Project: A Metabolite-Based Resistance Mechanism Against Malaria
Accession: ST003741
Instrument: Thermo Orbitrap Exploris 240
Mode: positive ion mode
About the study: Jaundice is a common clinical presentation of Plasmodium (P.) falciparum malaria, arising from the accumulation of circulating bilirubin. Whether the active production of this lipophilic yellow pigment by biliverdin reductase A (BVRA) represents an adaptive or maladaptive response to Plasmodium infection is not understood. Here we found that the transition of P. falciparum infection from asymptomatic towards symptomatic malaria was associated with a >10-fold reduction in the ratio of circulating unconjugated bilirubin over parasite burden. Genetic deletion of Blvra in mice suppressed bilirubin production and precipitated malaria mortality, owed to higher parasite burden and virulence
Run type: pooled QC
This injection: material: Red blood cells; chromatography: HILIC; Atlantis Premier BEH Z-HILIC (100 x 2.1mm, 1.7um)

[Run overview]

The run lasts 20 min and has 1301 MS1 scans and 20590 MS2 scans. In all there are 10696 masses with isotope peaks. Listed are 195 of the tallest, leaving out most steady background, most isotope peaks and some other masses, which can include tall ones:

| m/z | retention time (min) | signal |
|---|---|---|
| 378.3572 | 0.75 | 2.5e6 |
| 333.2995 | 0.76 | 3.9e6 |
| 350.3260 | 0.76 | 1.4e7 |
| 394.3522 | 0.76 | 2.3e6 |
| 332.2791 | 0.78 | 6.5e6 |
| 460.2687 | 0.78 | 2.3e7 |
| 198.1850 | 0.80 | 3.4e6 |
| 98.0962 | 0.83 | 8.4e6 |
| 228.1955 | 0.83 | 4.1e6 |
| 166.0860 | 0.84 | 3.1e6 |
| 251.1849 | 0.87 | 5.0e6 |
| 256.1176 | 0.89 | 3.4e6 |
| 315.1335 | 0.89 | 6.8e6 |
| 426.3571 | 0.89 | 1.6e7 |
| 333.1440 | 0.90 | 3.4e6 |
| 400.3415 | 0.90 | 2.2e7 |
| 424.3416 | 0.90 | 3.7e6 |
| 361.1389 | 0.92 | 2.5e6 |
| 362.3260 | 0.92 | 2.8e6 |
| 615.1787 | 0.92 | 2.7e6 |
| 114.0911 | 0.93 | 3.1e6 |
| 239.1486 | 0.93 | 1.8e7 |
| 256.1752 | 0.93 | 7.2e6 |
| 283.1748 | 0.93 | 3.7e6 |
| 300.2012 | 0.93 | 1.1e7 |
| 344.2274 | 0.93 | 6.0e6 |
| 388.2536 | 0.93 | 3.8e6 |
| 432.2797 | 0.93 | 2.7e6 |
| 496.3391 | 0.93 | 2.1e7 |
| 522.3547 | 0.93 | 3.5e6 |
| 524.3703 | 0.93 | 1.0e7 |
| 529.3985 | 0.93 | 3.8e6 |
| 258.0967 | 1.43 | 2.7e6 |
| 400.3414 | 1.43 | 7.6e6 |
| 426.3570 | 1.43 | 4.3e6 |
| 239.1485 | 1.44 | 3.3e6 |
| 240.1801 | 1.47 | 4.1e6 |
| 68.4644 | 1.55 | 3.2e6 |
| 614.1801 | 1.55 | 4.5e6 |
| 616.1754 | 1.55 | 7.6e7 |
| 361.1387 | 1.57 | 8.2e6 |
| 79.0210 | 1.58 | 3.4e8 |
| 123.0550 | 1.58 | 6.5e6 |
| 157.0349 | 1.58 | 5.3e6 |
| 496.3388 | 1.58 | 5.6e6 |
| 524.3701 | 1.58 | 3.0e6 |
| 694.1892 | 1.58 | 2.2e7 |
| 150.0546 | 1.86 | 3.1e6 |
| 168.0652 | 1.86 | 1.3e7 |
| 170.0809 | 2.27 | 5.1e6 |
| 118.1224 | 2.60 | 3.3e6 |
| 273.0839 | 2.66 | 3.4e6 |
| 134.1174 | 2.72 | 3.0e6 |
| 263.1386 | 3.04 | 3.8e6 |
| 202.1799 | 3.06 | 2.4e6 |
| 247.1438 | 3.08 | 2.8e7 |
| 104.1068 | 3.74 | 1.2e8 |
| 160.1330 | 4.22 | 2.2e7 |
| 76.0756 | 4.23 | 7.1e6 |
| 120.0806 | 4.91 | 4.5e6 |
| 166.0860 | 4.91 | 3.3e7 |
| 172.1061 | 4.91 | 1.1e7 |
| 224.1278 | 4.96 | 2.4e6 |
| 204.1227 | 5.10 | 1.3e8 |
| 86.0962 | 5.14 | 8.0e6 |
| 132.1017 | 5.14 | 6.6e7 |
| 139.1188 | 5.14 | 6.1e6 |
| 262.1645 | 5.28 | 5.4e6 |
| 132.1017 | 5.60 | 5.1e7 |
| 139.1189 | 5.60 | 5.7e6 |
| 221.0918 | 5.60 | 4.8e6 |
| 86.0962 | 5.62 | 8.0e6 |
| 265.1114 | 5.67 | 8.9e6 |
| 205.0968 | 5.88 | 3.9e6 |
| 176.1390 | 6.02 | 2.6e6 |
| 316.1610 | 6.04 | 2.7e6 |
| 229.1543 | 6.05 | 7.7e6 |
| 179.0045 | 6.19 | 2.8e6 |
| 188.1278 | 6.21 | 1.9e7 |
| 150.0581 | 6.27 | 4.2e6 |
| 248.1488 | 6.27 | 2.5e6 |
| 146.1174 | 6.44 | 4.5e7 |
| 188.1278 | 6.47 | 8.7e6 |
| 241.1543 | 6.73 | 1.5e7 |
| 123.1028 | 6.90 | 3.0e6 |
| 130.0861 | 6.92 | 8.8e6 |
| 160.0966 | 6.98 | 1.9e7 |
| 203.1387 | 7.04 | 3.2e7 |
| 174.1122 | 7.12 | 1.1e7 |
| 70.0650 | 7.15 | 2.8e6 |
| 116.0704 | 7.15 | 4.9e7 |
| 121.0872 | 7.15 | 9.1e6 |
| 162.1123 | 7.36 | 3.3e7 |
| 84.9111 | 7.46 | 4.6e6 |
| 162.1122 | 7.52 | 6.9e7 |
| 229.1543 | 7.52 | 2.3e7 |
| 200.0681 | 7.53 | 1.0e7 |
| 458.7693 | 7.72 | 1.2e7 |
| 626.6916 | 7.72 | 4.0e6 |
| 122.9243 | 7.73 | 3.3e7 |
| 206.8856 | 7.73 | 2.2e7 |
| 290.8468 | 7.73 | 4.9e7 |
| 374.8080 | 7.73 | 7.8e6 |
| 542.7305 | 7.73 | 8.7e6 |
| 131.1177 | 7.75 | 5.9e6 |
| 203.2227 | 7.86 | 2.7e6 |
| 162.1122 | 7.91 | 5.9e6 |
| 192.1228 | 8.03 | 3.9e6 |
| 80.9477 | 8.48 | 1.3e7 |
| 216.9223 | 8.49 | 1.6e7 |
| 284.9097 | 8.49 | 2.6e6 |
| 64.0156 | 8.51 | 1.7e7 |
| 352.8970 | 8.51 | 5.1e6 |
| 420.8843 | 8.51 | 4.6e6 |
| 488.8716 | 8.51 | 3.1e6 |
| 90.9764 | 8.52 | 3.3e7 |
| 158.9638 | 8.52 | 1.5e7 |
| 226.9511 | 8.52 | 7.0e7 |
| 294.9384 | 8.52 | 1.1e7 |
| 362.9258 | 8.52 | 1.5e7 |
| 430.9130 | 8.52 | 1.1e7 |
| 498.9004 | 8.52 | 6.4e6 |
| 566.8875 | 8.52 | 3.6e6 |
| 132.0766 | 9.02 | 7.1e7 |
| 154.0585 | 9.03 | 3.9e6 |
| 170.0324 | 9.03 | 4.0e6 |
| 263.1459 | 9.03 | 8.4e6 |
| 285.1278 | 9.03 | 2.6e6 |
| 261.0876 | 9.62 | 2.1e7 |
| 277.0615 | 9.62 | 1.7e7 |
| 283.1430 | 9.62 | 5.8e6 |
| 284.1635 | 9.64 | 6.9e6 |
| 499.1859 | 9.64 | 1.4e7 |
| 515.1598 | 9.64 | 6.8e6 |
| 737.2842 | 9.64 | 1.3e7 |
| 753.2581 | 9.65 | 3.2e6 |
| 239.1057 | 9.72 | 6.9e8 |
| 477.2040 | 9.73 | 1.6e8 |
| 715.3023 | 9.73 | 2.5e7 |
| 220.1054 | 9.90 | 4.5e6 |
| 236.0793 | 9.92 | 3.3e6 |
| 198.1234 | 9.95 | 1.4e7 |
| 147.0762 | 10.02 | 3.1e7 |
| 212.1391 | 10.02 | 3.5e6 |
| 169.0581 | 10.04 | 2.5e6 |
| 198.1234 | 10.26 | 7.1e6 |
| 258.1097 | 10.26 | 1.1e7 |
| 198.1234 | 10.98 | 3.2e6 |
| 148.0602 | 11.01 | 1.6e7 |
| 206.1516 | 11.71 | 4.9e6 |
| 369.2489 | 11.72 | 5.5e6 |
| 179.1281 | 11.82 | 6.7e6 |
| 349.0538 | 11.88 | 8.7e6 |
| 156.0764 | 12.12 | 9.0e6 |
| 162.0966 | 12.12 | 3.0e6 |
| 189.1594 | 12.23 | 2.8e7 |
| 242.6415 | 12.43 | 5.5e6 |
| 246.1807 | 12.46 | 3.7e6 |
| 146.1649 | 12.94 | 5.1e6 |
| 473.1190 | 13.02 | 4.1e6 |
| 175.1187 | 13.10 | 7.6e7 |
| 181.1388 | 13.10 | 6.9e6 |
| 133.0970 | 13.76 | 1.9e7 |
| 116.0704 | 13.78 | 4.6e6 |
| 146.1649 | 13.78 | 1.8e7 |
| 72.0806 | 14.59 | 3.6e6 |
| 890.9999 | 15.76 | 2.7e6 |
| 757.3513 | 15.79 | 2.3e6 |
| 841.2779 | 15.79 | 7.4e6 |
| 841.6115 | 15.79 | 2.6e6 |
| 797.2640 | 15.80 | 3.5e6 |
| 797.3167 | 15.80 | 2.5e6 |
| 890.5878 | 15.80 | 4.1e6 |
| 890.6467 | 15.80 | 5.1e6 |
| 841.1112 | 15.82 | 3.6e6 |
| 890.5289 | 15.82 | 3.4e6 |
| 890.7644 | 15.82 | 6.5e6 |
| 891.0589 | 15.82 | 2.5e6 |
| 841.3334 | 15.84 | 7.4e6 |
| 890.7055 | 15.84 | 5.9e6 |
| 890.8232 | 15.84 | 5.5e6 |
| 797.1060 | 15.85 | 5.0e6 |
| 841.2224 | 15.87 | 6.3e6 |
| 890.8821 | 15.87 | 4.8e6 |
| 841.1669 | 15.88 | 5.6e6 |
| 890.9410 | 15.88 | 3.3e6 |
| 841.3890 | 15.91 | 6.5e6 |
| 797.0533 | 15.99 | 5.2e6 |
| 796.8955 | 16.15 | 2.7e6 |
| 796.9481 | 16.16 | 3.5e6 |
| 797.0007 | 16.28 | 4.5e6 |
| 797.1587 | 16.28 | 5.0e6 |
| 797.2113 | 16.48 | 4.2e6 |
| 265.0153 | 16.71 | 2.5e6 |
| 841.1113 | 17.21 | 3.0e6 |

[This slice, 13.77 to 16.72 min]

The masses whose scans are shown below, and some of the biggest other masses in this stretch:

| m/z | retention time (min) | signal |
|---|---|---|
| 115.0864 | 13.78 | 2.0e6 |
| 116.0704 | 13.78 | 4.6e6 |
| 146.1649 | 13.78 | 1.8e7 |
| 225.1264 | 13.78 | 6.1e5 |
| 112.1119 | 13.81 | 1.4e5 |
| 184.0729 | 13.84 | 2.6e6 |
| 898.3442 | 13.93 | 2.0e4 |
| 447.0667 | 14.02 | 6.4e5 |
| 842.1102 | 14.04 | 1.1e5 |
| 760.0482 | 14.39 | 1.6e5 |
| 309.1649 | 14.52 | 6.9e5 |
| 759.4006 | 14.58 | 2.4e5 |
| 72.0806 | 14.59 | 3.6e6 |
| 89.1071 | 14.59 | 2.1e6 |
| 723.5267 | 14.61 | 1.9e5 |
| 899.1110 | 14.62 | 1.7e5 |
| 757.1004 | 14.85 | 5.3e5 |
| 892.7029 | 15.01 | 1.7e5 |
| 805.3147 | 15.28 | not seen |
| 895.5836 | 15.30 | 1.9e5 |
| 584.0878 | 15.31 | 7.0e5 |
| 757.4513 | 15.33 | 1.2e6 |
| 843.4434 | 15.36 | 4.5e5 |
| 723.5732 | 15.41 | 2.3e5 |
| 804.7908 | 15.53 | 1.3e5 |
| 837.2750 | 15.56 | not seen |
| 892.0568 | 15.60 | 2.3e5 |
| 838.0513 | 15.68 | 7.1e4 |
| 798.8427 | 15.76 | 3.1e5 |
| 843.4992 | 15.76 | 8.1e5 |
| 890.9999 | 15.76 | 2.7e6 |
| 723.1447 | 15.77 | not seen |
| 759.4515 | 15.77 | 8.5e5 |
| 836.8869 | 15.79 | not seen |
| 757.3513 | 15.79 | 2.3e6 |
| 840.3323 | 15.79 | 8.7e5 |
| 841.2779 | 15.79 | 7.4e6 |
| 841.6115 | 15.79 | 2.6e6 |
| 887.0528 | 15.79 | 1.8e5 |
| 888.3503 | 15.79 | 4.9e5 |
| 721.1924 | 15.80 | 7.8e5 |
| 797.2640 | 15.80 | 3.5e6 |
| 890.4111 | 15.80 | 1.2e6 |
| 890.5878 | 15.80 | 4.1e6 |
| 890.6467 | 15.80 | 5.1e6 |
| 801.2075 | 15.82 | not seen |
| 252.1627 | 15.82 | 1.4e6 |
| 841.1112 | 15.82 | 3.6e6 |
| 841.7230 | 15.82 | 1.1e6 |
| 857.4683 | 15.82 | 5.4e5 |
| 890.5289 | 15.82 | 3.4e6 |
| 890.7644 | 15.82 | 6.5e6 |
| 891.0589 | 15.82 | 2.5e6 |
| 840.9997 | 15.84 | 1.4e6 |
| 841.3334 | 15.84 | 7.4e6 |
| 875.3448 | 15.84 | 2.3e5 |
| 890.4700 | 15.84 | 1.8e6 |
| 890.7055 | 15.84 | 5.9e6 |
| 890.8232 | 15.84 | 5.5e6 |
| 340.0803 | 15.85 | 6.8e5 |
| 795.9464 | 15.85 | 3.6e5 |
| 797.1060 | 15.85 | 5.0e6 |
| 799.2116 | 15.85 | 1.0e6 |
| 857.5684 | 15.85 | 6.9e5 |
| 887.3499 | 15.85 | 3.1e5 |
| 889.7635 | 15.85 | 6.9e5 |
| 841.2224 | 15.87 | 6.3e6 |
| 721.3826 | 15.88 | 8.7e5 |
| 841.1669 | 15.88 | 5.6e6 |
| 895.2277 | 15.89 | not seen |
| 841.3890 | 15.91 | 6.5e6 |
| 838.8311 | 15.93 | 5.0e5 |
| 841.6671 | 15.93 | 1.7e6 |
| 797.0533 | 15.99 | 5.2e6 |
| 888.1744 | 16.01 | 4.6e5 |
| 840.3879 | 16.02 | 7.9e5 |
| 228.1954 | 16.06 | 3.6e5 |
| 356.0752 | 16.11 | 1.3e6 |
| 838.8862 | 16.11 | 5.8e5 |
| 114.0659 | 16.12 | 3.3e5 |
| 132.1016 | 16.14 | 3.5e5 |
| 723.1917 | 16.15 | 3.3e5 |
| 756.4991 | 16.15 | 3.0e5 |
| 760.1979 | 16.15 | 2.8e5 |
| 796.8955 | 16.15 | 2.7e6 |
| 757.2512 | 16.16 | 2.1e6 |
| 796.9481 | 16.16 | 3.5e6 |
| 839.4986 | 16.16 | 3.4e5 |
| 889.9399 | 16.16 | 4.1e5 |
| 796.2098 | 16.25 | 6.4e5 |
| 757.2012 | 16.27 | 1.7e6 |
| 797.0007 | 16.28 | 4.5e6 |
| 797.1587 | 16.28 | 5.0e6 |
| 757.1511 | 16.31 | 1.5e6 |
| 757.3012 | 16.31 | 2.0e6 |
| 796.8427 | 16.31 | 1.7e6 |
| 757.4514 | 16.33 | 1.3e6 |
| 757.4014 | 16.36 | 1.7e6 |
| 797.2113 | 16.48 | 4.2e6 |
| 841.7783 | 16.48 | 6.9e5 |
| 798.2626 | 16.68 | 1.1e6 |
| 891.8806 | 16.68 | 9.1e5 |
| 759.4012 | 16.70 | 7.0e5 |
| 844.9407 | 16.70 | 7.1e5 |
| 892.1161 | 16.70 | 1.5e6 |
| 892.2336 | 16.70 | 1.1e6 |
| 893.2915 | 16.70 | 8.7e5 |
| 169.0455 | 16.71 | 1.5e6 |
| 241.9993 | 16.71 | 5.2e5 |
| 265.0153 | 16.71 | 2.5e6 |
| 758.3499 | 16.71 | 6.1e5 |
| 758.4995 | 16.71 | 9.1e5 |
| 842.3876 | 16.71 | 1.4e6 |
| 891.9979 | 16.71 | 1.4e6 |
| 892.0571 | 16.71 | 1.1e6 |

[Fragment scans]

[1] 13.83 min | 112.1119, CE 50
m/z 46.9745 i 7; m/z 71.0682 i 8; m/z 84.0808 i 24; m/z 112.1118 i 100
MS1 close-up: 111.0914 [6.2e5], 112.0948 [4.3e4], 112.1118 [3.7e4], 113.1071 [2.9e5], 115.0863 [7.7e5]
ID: Composition C7H14N+; not identified further. May be an in-source fragment.
Fragment ions: 84.0808 C5H10N+ loss of C2H4; 112.1118 C7H14N+ precursor

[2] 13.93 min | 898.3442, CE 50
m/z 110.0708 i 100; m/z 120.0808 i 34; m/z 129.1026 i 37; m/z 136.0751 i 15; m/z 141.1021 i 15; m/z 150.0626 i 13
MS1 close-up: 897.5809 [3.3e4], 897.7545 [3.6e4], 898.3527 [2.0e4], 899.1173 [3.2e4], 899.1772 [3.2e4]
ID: By mass alone: 141.1021 C7H13N2O+, 129.1026 C6H13N2O+, 120.0808 C8H10N+, 110.0708 C5H8N3+. Commonly read as 120.0808 (phenylalanine immonium), 110.0708 (histidine immonium), though other structures fit. The spectrum may be mixed.

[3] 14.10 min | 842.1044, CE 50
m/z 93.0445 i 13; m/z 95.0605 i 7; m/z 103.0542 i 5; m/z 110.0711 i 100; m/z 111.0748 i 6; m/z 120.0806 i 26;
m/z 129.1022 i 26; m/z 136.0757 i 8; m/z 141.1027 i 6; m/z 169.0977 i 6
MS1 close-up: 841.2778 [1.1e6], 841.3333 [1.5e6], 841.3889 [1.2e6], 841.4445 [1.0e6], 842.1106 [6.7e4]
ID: By mass alone: 136.0757 C8H10NO+, 129.1022 C6H13N2O+, 120.0806 C8H10N+, 110.0711 C5H8N3+, 103.0542 C8H7+, 95.0605 C5H7N2+, 93.0445 C5H5N2+. Commonly read as 120.0806 (phenylalanine immonium), 110.0711 (histidine immonium), though other structures fit. The spectrum may be mixed.

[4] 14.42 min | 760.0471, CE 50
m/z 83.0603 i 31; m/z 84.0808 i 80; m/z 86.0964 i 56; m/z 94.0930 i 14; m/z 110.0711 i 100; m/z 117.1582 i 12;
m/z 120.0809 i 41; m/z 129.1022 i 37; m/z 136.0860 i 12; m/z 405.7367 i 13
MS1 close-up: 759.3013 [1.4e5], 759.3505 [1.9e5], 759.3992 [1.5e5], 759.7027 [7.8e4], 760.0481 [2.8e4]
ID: By mass alone: 129.1022 C6H13N2O+, 120.0809 C8H10N+, 110.0711 C5H8N3+, 86.0964 C5H12N+, 84.0808 C5H10N+, 83.0603 C4H7N2+. Commonly read as 120.0809 (phenylalanine immonium), 110.0711 (histidine immonium), 86.0964 (leucine or isoleucine immonium), though other structures fit. The spectrum may be mixed.

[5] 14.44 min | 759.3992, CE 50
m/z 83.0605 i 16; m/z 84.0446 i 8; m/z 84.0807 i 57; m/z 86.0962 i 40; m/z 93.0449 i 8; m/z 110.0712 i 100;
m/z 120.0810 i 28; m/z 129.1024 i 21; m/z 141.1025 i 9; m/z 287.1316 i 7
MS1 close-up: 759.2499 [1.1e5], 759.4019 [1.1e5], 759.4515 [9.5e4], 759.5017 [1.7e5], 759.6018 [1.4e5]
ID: Ion formula probably C31H55N10O12+. The call may need more than this one scan. The spectrum may be mixed.
Fragment ions: 83.0605 C4H7N2+; 84.0446 C4H6NO+; 84.0807 C5H10N+; 86.0962 C5H12N+; 93.0449 C5H5N2+; 110.0712 C5H8N3+; 120.0810 C8H10N+; 129.1024 C6H13N2O+; 141.1025 C7H13N2O+

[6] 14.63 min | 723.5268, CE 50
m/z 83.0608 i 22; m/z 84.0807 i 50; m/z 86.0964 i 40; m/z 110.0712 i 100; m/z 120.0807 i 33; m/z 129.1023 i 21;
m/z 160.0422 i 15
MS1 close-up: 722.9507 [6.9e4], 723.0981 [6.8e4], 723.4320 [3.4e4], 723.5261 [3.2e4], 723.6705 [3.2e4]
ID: By mass alone: 129.1023 C6H13N2O+, 120.0807 C8H10N+, 110.0712 C5H8N3+, 86.0964 C5H12N+, 84.0807 C5H10N+. Commonly read as 120.0807 (phenylalanine immonium), 110.0712 (histidine immonium), 86.0964 (leucine or isoleucine immonium), though other structures fit. The spectrum may be mixed.

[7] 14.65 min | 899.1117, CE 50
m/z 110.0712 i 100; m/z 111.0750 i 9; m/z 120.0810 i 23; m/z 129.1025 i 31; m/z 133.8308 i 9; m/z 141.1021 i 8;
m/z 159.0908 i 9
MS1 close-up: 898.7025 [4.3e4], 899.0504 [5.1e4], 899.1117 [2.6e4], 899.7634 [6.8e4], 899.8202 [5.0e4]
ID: By mass alone: 141.1021 C7H13N2O+, 129.1025 C6H13N2O+, 120.0810 C8H10N+, 110.0712 C5H8N3+. Commonly read as 120.0810 (phenylalanine immonium), 110.0712 (histidine immonium), though other structures fit. The spectrum may be mixed.

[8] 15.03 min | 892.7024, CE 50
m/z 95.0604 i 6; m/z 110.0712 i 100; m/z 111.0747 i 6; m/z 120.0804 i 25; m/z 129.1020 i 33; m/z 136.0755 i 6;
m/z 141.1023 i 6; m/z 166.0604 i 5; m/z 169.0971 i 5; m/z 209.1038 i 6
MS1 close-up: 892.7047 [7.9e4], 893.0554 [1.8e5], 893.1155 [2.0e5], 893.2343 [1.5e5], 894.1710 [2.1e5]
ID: By mass alone: 169.0971 C8H13N2O2+, 141.1023 C7H13N2O+, 136.0755 C8H10NO+, 129.1020 C6H13N2O+, 120.0804 C8H10N+, 110.0712 C5H8N3+, 95.0604 C5H7N2+. Commonly read as 120.0804 (phenylalanine immonium), 110.0712 (histidine immonium), though other structures fit. The spectrum may be mixed.

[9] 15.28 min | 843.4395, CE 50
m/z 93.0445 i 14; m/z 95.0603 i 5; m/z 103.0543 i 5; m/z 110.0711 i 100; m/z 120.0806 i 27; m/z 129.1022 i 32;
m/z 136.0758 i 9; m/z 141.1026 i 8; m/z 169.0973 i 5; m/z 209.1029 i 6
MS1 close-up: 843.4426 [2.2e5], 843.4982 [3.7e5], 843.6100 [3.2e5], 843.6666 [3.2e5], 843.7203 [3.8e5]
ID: By mass alone: 136.0758 C8H10NO+, 129.1022 C6H13N2O+, 120.0806 C8H10N+, 110.0711 C5H8N3+, 103.0543 C8H7+, 93.0445 C5H5N2+. Commonly read as 120.0806 (phenylalanine immonium), 110.0711 (histidine immonium), though other structures fit. The spectrum may be mixed.

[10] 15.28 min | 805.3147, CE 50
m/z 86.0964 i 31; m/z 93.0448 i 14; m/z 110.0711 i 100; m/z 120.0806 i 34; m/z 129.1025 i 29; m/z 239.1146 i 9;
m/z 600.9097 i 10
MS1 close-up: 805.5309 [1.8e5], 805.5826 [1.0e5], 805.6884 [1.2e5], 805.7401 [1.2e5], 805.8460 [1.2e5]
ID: By mass alone: 129.1025 C6H13N2O+, 120.0806 C8H10N+, 110.0711 C5H8N3+, 93.0448 C5H5N2+, 86.0964 C5H12N+. Commonly read as 120.0806 (phenylalanine immonium), 110.0711 (histidine immonium), 86.0964 (leucine or isoleucine immonium), though other structures fit.

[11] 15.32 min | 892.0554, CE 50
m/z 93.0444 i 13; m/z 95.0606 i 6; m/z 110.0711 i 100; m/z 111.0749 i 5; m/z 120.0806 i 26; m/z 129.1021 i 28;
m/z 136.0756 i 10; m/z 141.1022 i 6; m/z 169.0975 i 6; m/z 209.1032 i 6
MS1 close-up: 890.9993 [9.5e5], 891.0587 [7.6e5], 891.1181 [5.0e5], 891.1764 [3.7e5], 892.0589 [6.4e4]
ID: By mass alone: 169.0975 C8H13N2O2+, 141.1022 C7H13N2O+, 136.0756 C8H10NO+, 129.1021 C6H13N2O+, 120.0806 C8H10N+, 110.0711 C5H8N3+, 95.0606 C5H7N2+, 93.0444 C5H5N2+. Commonly read as 120.0806 (phenylalanine immonium), 110.0711 (histidine immonium), though other structures fit. The spectrum may be mixed.

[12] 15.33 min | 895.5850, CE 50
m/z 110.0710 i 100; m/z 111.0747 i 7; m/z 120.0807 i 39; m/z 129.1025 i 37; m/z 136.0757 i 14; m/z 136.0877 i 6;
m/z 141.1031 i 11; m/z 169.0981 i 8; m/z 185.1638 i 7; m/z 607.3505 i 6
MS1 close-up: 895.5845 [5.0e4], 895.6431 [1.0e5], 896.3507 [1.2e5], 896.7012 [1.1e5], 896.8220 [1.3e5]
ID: By mass alone: 136.0757 C8H10NO+, 129.1025 C6H13N2O+, 120.0807 C8H10N+, 110.0710 C5H8N3+. Commonly read as 120.0807 (phenylalanine immonium), 110.0710 (histidine immonium), though other structures fit. The spectrum may be mixed.

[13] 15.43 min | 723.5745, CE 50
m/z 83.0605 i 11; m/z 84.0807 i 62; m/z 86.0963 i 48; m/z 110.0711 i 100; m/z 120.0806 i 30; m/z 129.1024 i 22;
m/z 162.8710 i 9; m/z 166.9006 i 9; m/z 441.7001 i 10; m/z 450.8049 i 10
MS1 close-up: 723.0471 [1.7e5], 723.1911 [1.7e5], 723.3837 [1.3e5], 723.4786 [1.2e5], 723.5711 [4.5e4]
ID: By mass alone: 129.1024 C6H13N2O+, 120.0806 C8H10N+, 110.0711 C5H8N3+, 86.0963 C5H12N+, 84.0807 C5H10N+, 83.0605 C4H7N2+. Commonly read as 120.0806 (phenylalanine immonium), 110.0711 (histidine immonium), 86.0963 (leucine or isoleucine immonium), though other structures fit. The spectrum may be mixed.

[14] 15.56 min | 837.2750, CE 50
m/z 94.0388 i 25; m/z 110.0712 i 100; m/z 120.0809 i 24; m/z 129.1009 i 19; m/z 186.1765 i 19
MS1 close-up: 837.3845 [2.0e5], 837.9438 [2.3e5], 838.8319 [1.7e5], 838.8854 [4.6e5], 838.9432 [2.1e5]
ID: By mass alone: 120.0809 C8H10N+, 110.0712 C5H8N3+. Commonly read as 120.0809 (phenylalanine immonium), 110.0712 (histidine immonium), though other structures fit. The spectrum may be mixed.

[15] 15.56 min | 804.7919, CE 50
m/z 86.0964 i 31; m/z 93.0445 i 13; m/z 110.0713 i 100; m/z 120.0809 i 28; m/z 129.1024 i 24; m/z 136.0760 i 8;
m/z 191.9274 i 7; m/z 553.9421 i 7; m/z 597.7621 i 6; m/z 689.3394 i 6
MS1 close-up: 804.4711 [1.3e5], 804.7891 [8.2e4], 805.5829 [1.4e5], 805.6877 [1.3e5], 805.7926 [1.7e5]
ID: By mass alone: 136.0760 C8H10NO+, 129.1024 C6H13N2O+, 120.0809 C8H10N+, 110.0713 C5H8N3+, 93.0445 C5H5N2+, 86.0964 C5H12N+. Commonly read as 120.0809 (phenylalanine immonium), 110.0713 (histidine immonium), 86.0964 (leucine or isoleucine immonium), though other structures fit. The spectrum may be mixed.

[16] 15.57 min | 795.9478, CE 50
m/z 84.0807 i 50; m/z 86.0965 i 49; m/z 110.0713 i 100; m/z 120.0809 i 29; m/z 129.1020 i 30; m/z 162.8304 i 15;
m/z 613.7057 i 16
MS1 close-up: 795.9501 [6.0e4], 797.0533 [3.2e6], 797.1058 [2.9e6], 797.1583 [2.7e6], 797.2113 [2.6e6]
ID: By mass alone: 129.1020 C6H13N2O+, 120.0809 C8H10N+, 110.0713 C5H8N3+, 86.0965 C5H12N+, 84.0807 C5H10N+. Commonly read as 120.0809 (phenylalanine immonium), 110.0713 (histidine immonium), 86.0965 (leucine or isoleucine immonium), though other structures fit. The spectrum may be mixed.

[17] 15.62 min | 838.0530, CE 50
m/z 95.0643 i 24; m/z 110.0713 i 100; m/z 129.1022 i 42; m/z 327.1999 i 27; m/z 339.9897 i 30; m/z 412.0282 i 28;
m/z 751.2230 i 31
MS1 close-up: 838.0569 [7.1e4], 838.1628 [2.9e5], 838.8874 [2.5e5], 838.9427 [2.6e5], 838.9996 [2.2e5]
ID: By mass alone: 129.1022 C6H13N2O+, 110.0713 C5H8N3+. Commonly read as 110.0713 (histidine immonium), though other structures fit. The spectrum may be mixed.

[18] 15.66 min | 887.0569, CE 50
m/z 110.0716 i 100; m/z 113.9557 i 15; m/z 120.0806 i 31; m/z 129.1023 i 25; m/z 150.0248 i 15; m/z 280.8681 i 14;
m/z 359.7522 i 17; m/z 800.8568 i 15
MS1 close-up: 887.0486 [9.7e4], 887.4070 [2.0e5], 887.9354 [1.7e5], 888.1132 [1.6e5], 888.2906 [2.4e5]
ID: By mass alone: 129.1023 C6H13N2O+, 120.0806 C8H10N+, 110.0716 C5H8N3+. Commonly read as 120.0806 (phenylalanine immonium), 110.0716 (histidine immonium), though other structures fit. The spectrum may be mixed.

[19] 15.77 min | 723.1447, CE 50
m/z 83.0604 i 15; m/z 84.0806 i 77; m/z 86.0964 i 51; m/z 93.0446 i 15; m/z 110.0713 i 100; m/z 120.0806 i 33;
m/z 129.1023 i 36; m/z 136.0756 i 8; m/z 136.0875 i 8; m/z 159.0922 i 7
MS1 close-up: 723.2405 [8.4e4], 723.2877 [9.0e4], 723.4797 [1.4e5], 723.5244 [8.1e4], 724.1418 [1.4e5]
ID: C23H30F3N4O19+ fits the precursor's mass; [M+H]+ of C23H29F3N4O19. Structure not assigned.
Fragment ions: 83.0604 C4H7N2+; 84.0806 C5H10N+; 86.0964 C5H12N+; 93.0446 C5H5N2+; 110.0713 C5H8N3+; 120.0806 C8H10N+; 129.1023 C6H13N2O+; 136.0756 C8H10NO+

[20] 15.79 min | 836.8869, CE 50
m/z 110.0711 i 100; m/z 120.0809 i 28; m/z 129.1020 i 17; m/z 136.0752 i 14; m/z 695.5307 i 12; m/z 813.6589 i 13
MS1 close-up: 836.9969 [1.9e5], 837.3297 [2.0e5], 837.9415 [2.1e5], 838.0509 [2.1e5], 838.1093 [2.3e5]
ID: By mass alone: 136.0752 C8H10NO+, 129.1020 C6H13N2O+, 120.0809 C8H10N+, 110.0711 C5H8N3+. Commonly read as 120.0809 (phenylalanine immonium), 110.0711 (histidine immonium), though other structures fit.

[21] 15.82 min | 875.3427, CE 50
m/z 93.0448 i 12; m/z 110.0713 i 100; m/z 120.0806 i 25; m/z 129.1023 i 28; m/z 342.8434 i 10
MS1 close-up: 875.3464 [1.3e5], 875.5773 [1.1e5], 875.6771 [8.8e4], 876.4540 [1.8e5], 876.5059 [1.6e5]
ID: By mass alone: 129.1023 C6H13N2O+, 120.0806 C8H10N+, 110.0713 C5H8N3+, 93.0448 C5H5N2+. Commonly read as 120.0806 (phenylalanine immonium), 110.0713 (histidine immonium), though other structures fit. The spectrum may be mixed.

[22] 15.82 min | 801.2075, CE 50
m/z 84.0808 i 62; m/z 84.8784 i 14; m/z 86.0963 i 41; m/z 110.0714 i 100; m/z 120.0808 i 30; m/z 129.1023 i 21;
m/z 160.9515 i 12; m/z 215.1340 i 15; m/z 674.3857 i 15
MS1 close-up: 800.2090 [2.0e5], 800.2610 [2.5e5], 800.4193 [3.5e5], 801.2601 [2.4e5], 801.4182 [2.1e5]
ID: By mass alone: 129.1023 C6H13N2O+, 120.0808 C8H10N+, 110.0714 C5H8N3+, 86.0963 C5H12N+, 84.0808 C5H10N+. Commonly read as 120.0808 (phenylalanine immonium), 110.0714 (histidine immonium), 86.0963 (leucine or isoleucine immonium), though other structures fit.

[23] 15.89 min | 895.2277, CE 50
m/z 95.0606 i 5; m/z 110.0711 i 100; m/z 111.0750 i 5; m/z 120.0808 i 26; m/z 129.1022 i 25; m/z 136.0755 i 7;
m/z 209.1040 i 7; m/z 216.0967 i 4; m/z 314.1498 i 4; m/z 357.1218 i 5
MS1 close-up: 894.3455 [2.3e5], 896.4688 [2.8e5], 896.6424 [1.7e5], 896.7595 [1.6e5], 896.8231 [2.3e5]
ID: By mass alone: 136.0755 C8H10NO+, 129.1022 C6H13N2O+, 120.0808 C8H10N+, 110.0711 C5H8N3+. Commonly read as 120.0808 (phenylalanine immonium), 110.0711 (histidine immonium), though other structures fit.

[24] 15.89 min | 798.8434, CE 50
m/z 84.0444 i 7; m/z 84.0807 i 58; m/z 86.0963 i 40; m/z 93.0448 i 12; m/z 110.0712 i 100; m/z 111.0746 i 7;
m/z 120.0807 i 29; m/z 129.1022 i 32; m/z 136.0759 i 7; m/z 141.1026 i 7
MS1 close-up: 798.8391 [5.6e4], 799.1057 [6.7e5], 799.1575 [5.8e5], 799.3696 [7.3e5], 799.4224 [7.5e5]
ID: By mass alone: 141.1026 C7H13N2O+, 136.0759 C8H10NO+, 129.1022 C6H13N2O+, 120.0807 C8H10N+, 110.0712 C5H8N3+, 93.0448 C5H5N2+, 86.0963 C5H12N+, 84.0807 C5H10N+, 84.0444 C4H6NO+. Commonly read as 120.0807 (phenylalanine immonium), 110.0712 (histidine immonium), 86.0963 (leucine or isoleucine immonium), though other structures fit. The spectrum may be mixed.

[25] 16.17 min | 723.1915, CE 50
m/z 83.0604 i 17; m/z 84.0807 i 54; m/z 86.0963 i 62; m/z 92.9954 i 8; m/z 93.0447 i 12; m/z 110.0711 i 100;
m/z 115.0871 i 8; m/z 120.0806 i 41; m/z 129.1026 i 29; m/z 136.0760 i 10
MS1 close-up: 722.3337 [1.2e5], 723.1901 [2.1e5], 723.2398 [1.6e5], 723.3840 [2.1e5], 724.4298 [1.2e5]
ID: Ranked ion formulas (unconfirmed): C18H40N6O22P+, score 0.18. By mass alone: 136.0760 C8H10NO+, 129.1026 C6H13N2O+, 120.0806 C8H10N+, 110.0711 C5H8N3+, 93.0447 C5H5N2+, 86.0963 C5H12N+, 84.0807 C5H10N+, 83.0604 C4H7N2+. Commonly read as 120.0806 (phenylalanine immonium), 110.0711 (histidine immonium), 86.0963 (leucine or isoleucine immonium), though other structures fit. The spectrum may be mixed.

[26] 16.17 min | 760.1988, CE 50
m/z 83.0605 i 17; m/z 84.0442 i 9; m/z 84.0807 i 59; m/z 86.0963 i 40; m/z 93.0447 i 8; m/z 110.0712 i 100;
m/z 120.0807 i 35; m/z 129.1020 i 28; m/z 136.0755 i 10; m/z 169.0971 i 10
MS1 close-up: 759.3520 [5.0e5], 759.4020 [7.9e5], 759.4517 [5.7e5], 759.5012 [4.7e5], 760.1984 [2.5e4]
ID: By mass alone: 169.0971 C8H13N2O2+, 136.0755 C8H10NO+, 129.1020 C6H13N2O+, 120.0807 C8H10N+, 110.0712 C5H8N3+, 93.0447 C5H5N2+, 86.0963 C5H12N+, 84.0807 C5H10N+, 84.0442 C4H6NO+, 83.0605 C4H7N2+. Commonly read as 120.0807 (phenylalanine immonium), 110.0712 (histidine immonium), 86.0963 (leucine or isoleucine immonium), though other structures fit. The spectrum may be mixed.

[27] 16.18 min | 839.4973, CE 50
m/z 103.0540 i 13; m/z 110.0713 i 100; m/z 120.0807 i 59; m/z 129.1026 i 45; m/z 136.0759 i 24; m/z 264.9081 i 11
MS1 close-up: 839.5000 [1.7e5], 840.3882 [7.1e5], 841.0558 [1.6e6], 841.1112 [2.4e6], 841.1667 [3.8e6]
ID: By mass alone: 136.0759 C8H10NO+, 129.1026 C6H13N2O+, 120.0807 C8H10N+, 110.0713 C5H8N3+, 103.0540 C8H7+. Commonly read as 136.0759 (tyrosine immonium), 120.0807 (phenylalanine immonium), 110.0713 (histidine immonium), though other structures fit. The spectrum may be mixed.

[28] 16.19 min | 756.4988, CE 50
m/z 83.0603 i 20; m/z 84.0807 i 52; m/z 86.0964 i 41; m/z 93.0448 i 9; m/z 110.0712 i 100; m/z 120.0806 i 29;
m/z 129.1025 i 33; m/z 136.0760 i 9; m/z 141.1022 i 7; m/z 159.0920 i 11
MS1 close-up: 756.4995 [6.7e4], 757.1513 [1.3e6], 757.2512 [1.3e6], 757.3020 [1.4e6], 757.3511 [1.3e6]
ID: By mass alone: 159.0920 C10H11N2+, 141.1022 C7H13N2O+, 136.0760 C8H10NO+, 129.1025 C6H13N2O+, 120.0806 C8H10N+, 110.0712 C5H8N3+, 93.0448 C5H5N2+, 86.0964 C5H12N+, 84.0807 C5H10N+, 83.0603 C4H7N2+. Commonly read as 120.0806 (phenylalanine immonium), 110.0712 (histidine immonium), 86.0964 (leucine or isoleucine immonium), though other structures fit. The spectrum may be mixed.

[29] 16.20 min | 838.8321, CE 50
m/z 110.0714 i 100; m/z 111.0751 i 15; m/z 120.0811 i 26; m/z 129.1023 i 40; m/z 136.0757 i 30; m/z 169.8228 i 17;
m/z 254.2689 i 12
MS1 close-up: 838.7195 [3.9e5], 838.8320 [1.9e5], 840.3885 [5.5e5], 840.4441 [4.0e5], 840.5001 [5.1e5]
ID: By mass alone: 136.0757 C8H10NO+, 129.1023 C6H13N2O+, 120.0811 C8H10N+, 110.0714 C5H8N3+. Commonly read as 136.0757 (tyrosine immonium), 120.0811 (phenylalanine immonium), 110.0714 (histidine immonium), though other structures fit. The spectrum may be mixed.

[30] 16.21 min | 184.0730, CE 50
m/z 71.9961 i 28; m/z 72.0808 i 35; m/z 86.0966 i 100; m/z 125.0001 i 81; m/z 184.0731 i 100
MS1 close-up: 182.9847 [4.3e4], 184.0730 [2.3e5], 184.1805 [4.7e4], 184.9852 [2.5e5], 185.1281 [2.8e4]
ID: Composition C5H15NO4P+; not identified further. Likely class: Organic phosphoric acids and derivatives.
Fragment ions: 72.0808 C4H10N+; 86.0966 C5H12N+ loss of H3PO4; 125.0001 C2H6O4P+ loss of C3H9N; 184.0731 C5H15NO4P+ precursor

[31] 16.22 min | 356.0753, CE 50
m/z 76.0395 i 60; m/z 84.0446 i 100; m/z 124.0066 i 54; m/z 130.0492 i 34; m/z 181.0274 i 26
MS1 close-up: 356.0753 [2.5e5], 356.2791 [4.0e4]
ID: C10H18N3O9S+; most likely C10H17N3O9S as [M+H]+. No structure assigned. Likely class: Carboxylic acids and derivatives.
Ranked candidates for C10H17N3O9S [M+H]+: Glutathionesulfonic acid, NC(CCC(=O)NC(CS(=O)(=O)O)C(=O)NCC(=O)O)C(=O)O, p=0.44; NCC(=O)NC(CS(=O)(=O)O)C(=O)NC(CCC(=O)O)C(=O)O (in silico), p=0.04; other, p=0.52
Fragment ions: 76.0395 C2H6NO2+; 84.0446 C4H6NO+; 124.0066 C2H6NO3S+; 130.0492 C5H8NO3+; 181.0274 C4H9N2O4S+

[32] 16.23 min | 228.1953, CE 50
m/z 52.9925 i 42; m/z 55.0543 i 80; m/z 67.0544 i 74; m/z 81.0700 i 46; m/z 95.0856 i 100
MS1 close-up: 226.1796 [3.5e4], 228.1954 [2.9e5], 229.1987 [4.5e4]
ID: Composition C13H26NO2+; not identified further.
Fragment ions: 55.0543 C4H7+; 67.0544 C5H7+; 81.0700 C6H9+; 95.0856 C7H11+

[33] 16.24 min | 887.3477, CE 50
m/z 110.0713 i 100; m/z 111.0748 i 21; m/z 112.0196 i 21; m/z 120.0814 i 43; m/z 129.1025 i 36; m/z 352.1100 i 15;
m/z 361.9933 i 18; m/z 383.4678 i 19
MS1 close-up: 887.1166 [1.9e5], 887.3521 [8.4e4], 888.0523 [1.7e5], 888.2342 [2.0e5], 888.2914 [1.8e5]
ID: By mass alone: 129.1025 C6H13N2O+, 110.0713 C5H8N3+. Commonly read as 110.0713 (histidine immonium), though other structures fit. The spectrum may be mixed.

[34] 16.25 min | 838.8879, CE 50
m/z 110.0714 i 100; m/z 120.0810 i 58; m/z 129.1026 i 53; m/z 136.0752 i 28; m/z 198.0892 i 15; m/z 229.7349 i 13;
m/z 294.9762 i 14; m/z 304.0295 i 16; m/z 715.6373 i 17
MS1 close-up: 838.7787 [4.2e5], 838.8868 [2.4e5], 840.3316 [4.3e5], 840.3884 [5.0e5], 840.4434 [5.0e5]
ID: By mass alone: 136.0752 C8H10NO+, 129.1026 C6H13N2O+, 120.0810 C8H10N+, 110.0714 C5H8N3+. Commonly read as 136.0752 (tyrosine immonium), 120.0810 (phenylalanine immonium), 110.0714 (histidine immonium), though other structures fit. The spectrum may be mixed.

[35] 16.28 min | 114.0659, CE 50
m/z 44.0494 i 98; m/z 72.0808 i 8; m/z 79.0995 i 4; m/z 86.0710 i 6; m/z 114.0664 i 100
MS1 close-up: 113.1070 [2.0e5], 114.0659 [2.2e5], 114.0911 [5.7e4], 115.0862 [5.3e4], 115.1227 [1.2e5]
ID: [M+H]+ of C4H7N3O, probably Creatinine, CN1CC(=O)NC1=N. Likely class: Carboxylic acids and derivatives.
Ranked candidates for C4H7N3O [M+H]+: Creatinine, CN1CC(=O)NC1=N, p=0.86; other, p=0.14
Fragment ions: 44.0494 C2H6N+ loss of C2H2N2O; 86.0710 C3H8N3+ loss of CO; 114.0664 C4H8N3O+ precursor

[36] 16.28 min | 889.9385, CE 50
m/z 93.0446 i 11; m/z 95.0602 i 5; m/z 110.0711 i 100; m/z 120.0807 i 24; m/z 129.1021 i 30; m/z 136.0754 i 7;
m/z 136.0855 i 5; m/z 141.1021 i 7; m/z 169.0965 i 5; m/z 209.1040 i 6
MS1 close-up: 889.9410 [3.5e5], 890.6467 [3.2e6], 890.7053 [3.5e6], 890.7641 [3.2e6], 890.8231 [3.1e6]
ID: By mass alone: 141.1021 C7H13N2O+, 136.0754 C8H10NO+, 129.1021 C6H13N2O+, 120.0807 C8H10N+, 110.0711 C5H8N3+, 95.0602 C5H7N2+, 93.0446 C5H5N2+. Commonly read as 120.0807 (phenylalanine immonium), 110.0711 (histidine immonium), though other structures fit. The spectrum may be mixed.

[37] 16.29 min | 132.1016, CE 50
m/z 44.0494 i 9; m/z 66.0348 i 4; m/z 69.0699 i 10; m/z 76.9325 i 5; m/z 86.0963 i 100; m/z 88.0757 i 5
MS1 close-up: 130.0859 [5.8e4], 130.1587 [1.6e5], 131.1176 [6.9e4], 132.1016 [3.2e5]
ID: Likely Leucine, CC(C)CC(N)C(=O)O or a close isomer (C6H13NO2, [M+H]+).
Fragment ions: 44.0494 C2H6N+ loss of C4H8O2; 66.0348 C4H4N+; 69.0699 C5H9+ loss of CH5NO2; 86.0963 C5H12N+ loss of CH2O2; 88.0757 C4H10NO+ loss of C2H4O

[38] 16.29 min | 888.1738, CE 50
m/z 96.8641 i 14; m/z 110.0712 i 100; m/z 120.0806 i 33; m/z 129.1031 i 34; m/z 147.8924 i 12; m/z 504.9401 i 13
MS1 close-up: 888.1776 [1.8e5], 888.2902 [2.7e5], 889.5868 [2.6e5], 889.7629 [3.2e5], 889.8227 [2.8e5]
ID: By mass alone: 120.0806 C8H10N+, 110.0712 C5H8N3+. Commonly read as 120.0806 (phenylalanine immonium), 110.0712 (histidine immonium), though other structures fit. The spectrum may be mixed.

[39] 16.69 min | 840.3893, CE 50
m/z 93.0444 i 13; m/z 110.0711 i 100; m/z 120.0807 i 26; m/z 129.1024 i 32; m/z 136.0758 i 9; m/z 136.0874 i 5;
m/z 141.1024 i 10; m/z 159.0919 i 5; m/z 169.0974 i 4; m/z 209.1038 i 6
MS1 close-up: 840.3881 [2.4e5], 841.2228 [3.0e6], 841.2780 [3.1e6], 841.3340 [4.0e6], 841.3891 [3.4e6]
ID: By mass alone: 159.0919 C10H11N2+, 141.1024 C7H13N2O+, 136.0758 C8H10NO+, 129.1024 C6H13N2O+, 120.0807 C8H10N+, 110.0711 C5H8N3+, 93.0444 C5H5N2+. Commonly read as 120.0807 (phenylalanine immonium), 110.0711 (histidine immonium), though other structures fit. The spectrum may be mixed.

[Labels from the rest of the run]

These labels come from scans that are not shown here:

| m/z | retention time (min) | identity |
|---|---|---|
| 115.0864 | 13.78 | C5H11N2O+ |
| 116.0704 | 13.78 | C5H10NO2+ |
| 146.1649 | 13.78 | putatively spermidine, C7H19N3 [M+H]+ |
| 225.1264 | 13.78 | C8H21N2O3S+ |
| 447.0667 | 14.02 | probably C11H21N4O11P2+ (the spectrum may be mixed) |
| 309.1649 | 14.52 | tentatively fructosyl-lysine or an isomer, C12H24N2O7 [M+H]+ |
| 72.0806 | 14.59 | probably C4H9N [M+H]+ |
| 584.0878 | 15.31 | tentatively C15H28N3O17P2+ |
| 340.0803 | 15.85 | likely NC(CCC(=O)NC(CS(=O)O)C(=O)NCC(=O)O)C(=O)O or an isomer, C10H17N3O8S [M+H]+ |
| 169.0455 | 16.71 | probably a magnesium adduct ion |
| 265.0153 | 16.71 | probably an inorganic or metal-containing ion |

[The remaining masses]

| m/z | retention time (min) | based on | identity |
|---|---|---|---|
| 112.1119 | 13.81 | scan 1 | C7H14N+ |
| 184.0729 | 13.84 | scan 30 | C5H15NO4P+ |
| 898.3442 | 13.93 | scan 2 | not assigned |
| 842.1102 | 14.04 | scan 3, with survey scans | probably an isotope peak of 841.7782 |
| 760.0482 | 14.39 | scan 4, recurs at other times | not assigned (perhaps background, or a peak's tail) |
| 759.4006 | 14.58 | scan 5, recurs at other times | tentatively C31H55N10O12+ (the spectrum may be mixed) (perhaps background, or a peak's tail) |
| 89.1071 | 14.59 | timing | probably [M+NH4]+ of the molecule that gives 72.0806 (C4H9N) |
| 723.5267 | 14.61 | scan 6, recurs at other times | not assigned (perhaps background, or a peak's tail) |
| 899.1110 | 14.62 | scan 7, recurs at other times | not assigned (perhaps background, or a peak's tail) |
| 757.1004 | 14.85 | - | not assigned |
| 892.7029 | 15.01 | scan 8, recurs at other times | not assigned (perhaps background, or a peak's tail) |
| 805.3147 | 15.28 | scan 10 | not assigned |
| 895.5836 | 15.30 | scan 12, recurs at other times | not assigned (perhaps background, or a peak's tail) |
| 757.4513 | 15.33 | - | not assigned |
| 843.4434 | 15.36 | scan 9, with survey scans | probably an isotope peak of 843.1097 |
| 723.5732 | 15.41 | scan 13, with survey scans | probably an isotope peak of 721.5742 |
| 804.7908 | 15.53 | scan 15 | not assigned |
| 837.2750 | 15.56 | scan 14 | not assigned |
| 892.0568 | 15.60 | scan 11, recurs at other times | not assigned (perhaps background, or a peak's tail) |
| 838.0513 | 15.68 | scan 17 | not assigned |
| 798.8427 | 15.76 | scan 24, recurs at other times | not assigned (perhaps background, or a peak's tail) |
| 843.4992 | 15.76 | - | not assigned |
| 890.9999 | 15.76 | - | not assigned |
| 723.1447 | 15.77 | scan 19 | probably C23H29F3N4O19 [M+H]+ (not in the survey scan, so doubtful) |
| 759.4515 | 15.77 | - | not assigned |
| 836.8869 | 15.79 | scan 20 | not assigned |
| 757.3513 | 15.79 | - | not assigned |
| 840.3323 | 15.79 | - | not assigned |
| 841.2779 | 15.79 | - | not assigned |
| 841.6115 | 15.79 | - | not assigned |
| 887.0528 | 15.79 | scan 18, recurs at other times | not assigned (perhaps background, or a peak's tail) |
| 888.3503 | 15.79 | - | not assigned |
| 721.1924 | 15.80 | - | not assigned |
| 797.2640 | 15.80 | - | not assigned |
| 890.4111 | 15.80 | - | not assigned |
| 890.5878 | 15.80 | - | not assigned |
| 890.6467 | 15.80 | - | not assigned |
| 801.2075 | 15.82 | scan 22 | not assigned |
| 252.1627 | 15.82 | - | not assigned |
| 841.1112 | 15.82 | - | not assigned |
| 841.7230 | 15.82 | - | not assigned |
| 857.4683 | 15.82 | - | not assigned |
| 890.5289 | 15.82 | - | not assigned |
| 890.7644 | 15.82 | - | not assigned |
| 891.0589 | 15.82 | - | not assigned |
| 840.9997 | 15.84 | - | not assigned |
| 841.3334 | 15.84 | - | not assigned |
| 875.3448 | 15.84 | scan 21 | not assigned |
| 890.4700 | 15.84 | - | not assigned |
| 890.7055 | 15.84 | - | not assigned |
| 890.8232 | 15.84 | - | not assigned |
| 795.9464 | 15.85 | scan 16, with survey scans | probably an isotope peak of 793.9454 |
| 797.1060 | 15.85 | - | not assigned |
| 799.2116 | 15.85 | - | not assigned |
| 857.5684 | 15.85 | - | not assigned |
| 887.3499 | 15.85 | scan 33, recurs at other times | not assigned (perhaps background, or a peak's tail) |
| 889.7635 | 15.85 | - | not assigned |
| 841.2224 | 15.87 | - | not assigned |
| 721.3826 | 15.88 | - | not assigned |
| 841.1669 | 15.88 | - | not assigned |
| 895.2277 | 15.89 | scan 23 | not assigned |
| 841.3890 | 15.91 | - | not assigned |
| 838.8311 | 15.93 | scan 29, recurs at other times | not assigned (perhaps background, or a peak's tail) |
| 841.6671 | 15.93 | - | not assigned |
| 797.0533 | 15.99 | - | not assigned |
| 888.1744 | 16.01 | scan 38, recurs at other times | not assigned (perhaps background, or a peak's tail) |
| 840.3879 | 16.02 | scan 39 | not assigned |
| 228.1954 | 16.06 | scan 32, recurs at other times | C13H26NO2+ (perhaps background, or a peak's tail) |
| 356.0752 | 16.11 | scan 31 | probably C10H17N3O9S [M+H]+ |
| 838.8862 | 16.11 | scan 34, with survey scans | probably an isotope peak of 838.5524 |
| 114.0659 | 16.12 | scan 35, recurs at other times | likely Creatinine, C4H7N3O [M+H]+ (perhaps background, or a peak's tail) |
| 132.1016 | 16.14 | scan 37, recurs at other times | likely Leucine or an isomer, C6H13NO2 [M+H]+ (perhaps background, or a peak's tail) |
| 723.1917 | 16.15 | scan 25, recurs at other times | not assigned (perhaps background, or a peak's tail) |
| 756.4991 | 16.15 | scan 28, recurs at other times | not assigned (perhaps background, or a peak's tail) |
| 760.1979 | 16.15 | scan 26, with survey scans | probably an isotope peak of 757.2012 |
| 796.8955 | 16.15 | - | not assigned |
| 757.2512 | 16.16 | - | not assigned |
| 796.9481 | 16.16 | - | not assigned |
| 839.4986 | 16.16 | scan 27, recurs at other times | not assigned (perhaps background, or a peak's tail) |
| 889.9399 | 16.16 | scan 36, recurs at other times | not assigned (perhaps background, or a peak's tail) |
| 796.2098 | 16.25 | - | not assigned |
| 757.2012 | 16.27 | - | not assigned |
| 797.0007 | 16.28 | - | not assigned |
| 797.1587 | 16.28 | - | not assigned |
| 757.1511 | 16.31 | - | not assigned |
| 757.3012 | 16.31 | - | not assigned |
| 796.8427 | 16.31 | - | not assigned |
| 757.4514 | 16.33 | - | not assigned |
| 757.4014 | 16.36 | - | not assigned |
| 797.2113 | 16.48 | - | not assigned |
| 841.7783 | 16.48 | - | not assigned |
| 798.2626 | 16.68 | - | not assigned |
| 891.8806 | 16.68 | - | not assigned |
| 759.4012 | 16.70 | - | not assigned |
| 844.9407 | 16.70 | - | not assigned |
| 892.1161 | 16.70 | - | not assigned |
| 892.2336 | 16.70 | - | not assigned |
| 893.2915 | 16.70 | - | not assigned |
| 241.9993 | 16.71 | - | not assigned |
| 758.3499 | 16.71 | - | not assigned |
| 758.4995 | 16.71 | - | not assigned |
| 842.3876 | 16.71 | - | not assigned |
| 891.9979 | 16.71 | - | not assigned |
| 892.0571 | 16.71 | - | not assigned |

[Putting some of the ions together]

- At 14.59 min, 2 masses probably come from one molecule, C4H9N: 72.0806 [M+H]+ and 89.1071 [M+NH4]+.